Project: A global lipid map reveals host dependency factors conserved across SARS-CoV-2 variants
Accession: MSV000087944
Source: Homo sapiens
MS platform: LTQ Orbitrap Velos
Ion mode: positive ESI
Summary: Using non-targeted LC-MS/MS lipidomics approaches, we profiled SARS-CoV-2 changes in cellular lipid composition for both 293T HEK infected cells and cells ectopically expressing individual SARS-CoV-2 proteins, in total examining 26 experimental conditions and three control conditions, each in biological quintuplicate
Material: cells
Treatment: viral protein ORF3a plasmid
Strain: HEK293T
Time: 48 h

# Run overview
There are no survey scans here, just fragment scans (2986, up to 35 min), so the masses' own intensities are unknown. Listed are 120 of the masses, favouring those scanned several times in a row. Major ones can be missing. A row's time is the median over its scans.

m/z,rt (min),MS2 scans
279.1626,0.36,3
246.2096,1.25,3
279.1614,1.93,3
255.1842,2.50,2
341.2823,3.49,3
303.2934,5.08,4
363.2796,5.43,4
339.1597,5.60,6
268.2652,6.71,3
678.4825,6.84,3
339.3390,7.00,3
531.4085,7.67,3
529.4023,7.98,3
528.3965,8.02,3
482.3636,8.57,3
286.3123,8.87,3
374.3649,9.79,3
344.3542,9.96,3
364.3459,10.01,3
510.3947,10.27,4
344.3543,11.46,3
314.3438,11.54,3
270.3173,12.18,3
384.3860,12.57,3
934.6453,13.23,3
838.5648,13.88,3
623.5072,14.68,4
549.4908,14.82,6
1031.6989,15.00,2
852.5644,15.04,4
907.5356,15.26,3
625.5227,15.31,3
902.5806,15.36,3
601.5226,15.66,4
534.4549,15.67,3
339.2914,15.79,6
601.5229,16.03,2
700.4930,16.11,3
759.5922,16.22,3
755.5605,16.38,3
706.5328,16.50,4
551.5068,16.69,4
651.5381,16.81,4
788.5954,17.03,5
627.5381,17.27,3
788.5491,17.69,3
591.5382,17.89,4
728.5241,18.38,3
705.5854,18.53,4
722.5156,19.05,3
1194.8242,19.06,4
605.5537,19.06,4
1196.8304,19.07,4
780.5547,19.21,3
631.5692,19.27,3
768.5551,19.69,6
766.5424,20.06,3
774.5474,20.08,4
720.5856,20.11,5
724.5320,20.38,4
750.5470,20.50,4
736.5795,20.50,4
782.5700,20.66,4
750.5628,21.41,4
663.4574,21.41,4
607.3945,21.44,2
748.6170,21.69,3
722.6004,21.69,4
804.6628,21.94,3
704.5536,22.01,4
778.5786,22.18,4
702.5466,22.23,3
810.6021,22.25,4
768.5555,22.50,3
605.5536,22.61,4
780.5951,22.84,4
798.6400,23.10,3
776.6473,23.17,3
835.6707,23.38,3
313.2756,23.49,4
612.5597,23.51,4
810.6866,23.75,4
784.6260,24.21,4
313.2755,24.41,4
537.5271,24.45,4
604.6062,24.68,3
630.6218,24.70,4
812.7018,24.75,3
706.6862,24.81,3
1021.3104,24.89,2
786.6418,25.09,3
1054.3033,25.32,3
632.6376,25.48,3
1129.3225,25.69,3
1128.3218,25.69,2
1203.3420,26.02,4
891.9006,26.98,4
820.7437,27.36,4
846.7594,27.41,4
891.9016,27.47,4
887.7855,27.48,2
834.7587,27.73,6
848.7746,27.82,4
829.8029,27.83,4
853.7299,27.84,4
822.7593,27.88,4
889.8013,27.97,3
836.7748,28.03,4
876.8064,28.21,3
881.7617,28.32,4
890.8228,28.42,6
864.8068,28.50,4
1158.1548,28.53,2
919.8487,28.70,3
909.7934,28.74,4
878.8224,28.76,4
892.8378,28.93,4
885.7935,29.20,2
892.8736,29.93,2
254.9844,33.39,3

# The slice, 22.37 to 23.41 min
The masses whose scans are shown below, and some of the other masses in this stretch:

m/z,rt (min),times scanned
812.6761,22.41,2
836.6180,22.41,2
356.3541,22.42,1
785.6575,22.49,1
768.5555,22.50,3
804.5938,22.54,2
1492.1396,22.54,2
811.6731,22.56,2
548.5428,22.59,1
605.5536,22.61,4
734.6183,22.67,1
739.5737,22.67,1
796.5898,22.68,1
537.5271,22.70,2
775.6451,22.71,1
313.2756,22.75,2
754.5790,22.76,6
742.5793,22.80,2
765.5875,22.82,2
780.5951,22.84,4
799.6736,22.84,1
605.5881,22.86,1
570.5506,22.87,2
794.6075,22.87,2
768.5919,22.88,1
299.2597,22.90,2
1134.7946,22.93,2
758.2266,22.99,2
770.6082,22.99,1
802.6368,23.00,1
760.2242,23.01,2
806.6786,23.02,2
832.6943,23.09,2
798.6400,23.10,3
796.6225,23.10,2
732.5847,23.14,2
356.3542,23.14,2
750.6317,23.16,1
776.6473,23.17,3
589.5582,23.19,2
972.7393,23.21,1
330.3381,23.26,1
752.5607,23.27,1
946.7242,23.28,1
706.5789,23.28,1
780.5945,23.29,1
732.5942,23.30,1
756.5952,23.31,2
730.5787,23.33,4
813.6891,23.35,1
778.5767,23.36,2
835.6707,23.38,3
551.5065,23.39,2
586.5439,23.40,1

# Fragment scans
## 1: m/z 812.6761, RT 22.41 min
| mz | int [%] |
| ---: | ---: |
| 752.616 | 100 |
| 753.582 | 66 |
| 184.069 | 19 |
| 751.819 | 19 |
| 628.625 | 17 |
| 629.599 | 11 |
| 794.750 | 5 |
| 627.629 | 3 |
Ion formula probably C47H92N2O6P+. The selected precursor is its M+1 isotope peak.

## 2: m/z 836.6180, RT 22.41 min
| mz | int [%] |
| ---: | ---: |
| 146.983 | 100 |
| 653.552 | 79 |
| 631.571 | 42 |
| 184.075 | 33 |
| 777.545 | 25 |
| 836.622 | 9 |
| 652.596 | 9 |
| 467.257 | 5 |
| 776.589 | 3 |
C46H88NNaO8P+; most likely C46H88NO8P as [M+Na]+. No structure assigned. A better scan would help confirm this. Confidence 0.78.
Fragment ions:
146.983 = C2H5NaO4P+
467.257 = C23H41NaO6P+
631.571 = C41H75O4+
777.545 = C43H79NaO8P+ loss of C3H9N
836.622 = precursor

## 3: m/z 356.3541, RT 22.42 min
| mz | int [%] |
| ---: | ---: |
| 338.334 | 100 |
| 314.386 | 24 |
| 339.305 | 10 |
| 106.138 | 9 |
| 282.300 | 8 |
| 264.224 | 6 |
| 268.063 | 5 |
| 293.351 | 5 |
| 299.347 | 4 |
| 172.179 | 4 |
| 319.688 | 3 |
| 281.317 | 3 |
Ion formula probably C22H46NO2+. Much of the strong signal is not assigned to this ion.

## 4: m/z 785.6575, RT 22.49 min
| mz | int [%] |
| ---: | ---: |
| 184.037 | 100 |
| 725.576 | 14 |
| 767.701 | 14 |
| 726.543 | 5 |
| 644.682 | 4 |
Probably SM 40:2;O2, C45H89N2O6P, as [M+H]+. A better scan would help confirm this. Confidence 0.79.
Fragment ions:
184.037 = C4H11NO5P+
725.576 = C42H80NO6P+•

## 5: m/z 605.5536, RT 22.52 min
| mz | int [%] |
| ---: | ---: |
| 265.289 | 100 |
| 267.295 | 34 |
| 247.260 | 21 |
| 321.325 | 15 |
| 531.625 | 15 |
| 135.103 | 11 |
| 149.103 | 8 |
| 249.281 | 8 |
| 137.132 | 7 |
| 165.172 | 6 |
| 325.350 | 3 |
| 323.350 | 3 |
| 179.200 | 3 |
Ion formula probably C39H73O4+. A better scan would help confirm this.

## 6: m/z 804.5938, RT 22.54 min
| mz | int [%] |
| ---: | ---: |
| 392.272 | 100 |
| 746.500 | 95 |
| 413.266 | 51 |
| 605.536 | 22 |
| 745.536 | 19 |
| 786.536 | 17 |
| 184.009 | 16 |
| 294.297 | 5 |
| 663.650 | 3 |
Composition C47H83NO7P+; not identified further. A better scan would help confirm this.

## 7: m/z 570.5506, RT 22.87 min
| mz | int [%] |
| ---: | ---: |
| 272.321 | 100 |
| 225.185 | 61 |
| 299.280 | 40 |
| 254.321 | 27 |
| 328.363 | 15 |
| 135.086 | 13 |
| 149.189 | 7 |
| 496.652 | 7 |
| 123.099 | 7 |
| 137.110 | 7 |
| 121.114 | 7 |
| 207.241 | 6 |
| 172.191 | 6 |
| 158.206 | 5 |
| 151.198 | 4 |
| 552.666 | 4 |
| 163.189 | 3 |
Ion formula probably C35H72NO4+. A better scan would help confirm this. Much of the strong signal is not assigned to this ion.

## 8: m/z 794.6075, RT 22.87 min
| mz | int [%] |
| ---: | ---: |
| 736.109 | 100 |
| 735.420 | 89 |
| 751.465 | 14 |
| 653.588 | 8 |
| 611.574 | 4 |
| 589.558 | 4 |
Composition C44H86NNaO7P+; not identified further. A better scan would help confirm this. Much of the strong signal is not assigned to this ion.

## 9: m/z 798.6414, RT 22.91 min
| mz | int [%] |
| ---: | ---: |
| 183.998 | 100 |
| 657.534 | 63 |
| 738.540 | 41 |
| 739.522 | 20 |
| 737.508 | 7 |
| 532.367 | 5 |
Ion formula probably C46H89NO7P+. Much of the strong signal is not assigned to this ion.

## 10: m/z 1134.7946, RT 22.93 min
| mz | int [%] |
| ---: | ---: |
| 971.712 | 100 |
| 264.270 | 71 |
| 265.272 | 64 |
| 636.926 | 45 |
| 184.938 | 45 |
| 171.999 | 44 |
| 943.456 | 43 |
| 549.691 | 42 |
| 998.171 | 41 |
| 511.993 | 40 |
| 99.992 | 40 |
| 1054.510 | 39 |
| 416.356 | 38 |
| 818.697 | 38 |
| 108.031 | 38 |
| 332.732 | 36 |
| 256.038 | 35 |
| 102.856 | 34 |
Tentatively iGb3Cer t18:0/24:1, CCCCCCCCC=CCCCCCCCCCCCCCC(=O)NC(COC1OC(CO)C(OC2OC(CO)C(O)C(OC3OC(CO)C(O)C(O)C3O)C2O)C(O)C1O)C(O)C(O)CCCCCCCCCCCCCC or a related isomer (C60H113NO19, [M+H-H2O]+).

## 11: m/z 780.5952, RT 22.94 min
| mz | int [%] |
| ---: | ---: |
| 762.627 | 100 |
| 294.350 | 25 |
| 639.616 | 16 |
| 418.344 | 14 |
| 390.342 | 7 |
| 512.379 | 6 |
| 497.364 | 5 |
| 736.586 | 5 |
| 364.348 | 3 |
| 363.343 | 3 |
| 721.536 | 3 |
Composition C45H83NO7P+; not identified further. A better scan would help confirm this. Much of the strong signal is not assigned to this ion.

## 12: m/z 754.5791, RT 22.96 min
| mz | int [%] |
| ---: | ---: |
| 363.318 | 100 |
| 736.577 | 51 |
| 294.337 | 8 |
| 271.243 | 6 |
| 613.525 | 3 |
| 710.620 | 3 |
Composition C43H81NO7P+; not identified further. A better scan would help confirm this.

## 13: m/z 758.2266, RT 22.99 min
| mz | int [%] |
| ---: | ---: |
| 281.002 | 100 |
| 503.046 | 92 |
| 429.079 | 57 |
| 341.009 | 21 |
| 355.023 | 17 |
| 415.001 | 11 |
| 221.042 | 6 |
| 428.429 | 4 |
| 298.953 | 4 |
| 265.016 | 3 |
Likely siloxane background ion. A better scan would help confirm this. Confidence 0.93.

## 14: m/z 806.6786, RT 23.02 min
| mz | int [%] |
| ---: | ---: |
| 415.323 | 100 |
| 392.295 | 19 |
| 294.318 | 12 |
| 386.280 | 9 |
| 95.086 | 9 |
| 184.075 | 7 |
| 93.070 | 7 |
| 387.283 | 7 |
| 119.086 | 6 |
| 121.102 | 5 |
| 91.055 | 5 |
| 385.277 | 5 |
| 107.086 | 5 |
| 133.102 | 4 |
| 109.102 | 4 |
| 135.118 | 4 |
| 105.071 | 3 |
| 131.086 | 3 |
By mass alone: 121.102 C9H13+, 119.086 C9H11+, 95.086 C7H11+, 93.070 C7H9+, 91.055 C7H7+.

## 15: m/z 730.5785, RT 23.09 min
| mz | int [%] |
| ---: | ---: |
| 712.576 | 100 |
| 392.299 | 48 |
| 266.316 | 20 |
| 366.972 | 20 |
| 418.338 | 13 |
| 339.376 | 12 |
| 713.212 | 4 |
Ion formula probably C41H81NO7P+.

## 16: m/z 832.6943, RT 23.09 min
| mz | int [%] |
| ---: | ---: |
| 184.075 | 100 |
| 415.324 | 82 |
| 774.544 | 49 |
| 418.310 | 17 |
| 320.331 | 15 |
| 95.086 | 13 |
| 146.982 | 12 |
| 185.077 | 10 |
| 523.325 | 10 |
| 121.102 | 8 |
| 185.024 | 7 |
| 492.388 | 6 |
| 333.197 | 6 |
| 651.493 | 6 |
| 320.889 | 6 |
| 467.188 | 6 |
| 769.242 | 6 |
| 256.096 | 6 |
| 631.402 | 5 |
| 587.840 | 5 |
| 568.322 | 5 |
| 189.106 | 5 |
By mass alone: 121.102 C9H13+, 95.086 C7H11+.

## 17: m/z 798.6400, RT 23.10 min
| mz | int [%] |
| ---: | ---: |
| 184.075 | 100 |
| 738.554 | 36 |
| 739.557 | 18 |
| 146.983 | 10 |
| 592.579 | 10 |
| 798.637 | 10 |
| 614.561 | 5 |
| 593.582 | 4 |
A weak lead: PC O-38:3, C46H88NO7P, [M+H]+. A better scan would help confirm this. Confidence 0.68.
Fragment ions:
184.075 = C5H15NO4P+
798.637 = precursor

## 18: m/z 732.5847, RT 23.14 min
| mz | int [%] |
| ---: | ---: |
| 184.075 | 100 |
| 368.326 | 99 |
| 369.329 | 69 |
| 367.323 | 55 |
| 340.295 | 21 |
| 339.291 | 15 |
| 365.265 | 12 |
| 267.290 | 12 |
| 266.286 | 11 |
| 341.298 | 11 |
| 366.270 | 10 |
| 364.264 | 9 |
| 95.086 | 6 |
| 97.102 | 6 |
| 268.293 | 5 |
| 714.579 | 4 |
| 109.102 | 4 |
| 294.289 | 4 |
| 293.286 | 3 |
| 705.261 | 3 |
Ion formula probably C41H81NO7P+. The selected precursor is its M+2 isotope peak. Confidence 0.70.

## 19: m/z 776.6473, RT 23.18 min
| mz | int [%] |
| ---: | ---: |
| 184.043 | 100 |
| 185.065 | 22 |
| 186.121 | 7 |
Ion formula probably C44H89NO7P+. The selected precursor is its M+2 isotope peak.

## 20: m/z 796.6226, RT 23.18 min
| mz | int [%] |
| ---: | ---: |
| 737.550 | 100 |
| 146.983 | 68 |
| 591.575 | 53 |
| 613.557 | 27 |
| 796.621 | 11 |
Ion formula probably C44H88NNaO7P+. Confidence 0.80.
Fragment ions:
146.983 = C2H5NaO4P+
591.575 = C39H75O3+
613.557 = C39H74NaO3+
737.550 = C41H79NaO7P+ loss of C3H9N
796.621 = precursor

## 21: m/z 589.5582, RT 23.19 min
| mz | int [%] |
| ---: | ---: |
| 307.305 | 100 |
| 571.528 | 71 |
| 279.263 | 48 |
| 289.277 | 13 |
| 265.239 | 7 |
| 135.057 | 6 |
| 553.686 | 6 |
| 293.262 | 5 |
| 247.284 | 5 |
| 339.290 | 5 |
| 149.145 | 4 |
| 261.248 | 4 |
Ion formula probably C39H73O3+. A better scan would help confirm this. Much of the strong signal is not assigned to this ion.

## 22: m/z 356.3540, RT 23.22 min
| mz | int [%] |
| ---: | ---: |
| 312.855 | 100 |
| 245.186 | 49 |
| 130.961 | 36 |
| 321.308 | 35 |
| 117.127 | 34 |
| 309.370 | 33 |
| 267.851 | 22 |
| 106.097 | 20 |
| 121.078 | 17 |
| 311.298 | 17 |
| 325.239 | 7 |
Composition C22H46NO2+; not identified further. Much of the strong signal is not assigned to this ion.

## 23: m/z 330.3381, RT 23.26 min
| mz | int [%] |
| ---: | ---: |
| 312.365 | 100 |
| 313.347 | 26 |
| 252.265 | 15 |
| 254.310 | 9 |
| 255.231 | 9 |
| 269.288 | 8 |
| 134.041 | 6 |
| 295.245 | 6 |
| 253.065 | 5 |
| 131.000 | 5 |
Ion formula probably C20H44NO2+. Much of the strong signal is not assigned to this ion.

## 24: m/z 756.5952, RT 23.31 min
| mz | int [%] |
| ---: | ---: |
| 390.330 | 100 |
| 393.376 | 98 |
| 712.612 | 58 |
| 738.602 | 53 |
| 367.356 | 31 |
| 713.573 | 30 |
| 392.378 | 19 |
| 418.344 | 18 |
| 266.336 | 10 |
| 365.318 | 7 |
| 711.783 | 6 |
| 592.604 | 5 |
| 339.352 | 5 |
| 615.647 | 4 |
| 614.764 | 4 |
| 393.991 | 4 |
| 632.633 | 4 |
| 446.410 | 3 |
Ion formula probably C43H83NO7P+. A better scan would help confirm this.

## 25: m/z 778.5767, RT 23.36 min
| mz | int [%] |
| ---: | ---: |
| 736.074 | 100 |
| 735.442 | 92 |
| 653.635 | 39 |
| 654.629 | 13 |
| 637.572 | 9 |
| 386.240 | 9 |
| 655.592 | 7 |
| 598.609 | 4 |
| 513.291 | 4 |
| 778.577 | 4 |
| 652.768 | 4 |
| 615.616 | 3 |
Ion formula probably C43H82NNaO7P+. A better scan would help confirm this. Much of the strong signal is not assigned to this ion.

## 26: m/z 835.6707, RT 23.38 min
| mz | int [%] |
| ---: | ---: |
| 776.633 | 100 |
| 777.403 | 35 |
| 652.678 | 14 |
Probably SM 42:2;O2, C47H93N2O6P, as [M+Na]+. A better scan would help confirm this. Confidence 0.89.
Fragment ions:
776.633 = C45H88NNaO5P+ loss of C2H5NO

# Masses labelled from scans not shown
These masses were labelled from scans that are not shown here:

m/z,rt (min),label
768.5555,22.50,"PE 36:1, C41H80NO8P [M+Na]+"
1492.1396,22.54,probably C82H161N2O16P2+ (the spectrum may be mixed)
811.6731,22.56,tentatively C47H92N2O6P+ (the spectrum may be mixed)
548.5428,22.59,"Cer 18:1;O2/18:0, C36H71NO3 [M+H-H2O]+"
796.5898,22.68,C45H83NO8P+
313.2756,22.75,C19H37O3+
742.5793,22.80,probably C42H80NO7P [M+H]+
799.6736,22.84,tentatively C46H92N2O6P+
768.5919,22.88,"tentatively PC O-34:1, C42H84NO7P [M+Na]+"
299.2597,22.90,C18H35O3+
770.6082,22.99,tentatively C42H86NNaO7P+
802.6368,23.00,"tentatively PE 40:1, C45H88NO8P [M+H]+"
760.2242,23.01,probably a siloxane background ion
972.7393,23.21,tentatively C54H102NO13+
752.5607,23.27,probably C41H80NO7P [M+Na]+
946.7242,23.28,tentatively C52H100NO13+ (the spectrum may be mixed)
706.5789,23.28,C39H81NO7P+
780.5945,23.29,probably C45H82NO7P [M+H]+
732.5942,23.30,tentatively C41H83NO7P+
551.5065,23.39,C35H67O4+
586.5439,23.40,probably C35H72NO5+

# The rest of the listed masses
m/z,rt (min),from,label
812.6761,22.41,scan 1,perhaps an isotope peak of C47H92N2O6P+
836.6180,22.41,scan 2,probably C46H88NO8P [M+Na]+
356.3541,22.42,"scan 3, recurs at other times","tentatively C22H46NO2+ (the spectrum may be mixed) (perhaps background, or a peak's tail)"
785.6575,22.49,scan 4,"likely SM 40:2;O2, C45H89N2O6P [M+H]+"
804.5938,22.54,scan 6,probably C47H83NO7P+
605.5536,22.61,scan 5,tentatively C39H73O4+
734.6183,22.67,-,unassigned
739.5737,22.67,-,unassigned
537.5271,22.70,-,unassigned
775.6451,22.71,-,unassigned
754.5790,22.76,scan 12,probably C43H81NO7P+
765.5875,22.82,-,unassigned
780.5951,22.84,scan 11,probably C45H83NO7P+ (the spectrum may be mixed)
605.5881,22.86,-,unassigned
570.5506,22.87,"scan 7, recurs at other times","tentatively C35H72NO4+ (the spectrum may be mixed) (perhaps background, or a peak's tail)"
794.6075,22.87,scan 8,probably C44H86NNaO7P+ (the spectrum may be mixed)
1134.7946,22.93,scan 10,"tentatively iGb3Cer t18:0/24:1 or an isomer, C60H113NO19 [M+H-H2O]+"
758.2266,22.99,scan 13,probably a siloxane background ion
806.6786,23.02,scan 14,unassigned
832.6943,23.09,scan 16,unassigned
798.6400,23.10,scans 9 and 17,"tentatively PC O-38:3, C46H88NO7P [M+H]+"
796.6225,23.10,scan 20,tentatively C44H88NNaO7P+
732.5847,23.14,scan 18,perhaps an isotope peak of C41H81NO7P+
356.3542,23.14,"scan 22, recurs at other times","probably C22H46NO2+ (the spectrum may be mixed) (perhaps background, or a peak's tail)"
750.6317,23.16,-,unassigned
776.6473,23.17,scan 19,perhaps an isotope peak of C44H89NO7P+
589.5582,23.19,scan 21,tentatively C39H73O3+ (the spectrum may be mixed)
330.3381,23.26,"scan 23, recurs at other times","tentatively C20H44NO2+ (the spectrum may be mixed) (perhaps background, or a peak's tail)"
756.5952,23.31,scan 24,tentatively C43H83NO7P+
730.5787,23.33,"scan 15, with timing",probably [M+H]+ of the molecule that gives 752.5607 (C41H80NO7P)
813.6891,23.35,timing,probably [M+H]+ of the molecule that gives 835.6707 (likely SM 42:2;O2)
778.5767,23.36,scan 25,tentatively C43H82NNaO7P+ (the spectrum may be mixed)
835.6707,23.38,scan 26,"likely SM 42:2;O2, C47H93N2O6P [M+Na]+"

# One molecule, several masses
- At 23.27 min, 2 masses probably come from one molecule, C41H80NO7P: 752.5607 [M+Na]+ and 730.5787 [M+H]+.
- At 23.38 min, 2 masses probably come from one molecule, likely SM 42:2;O2 (C47H93N2O6P): 835.6707 [M+Na]+ and 813.6891 [M+H]+.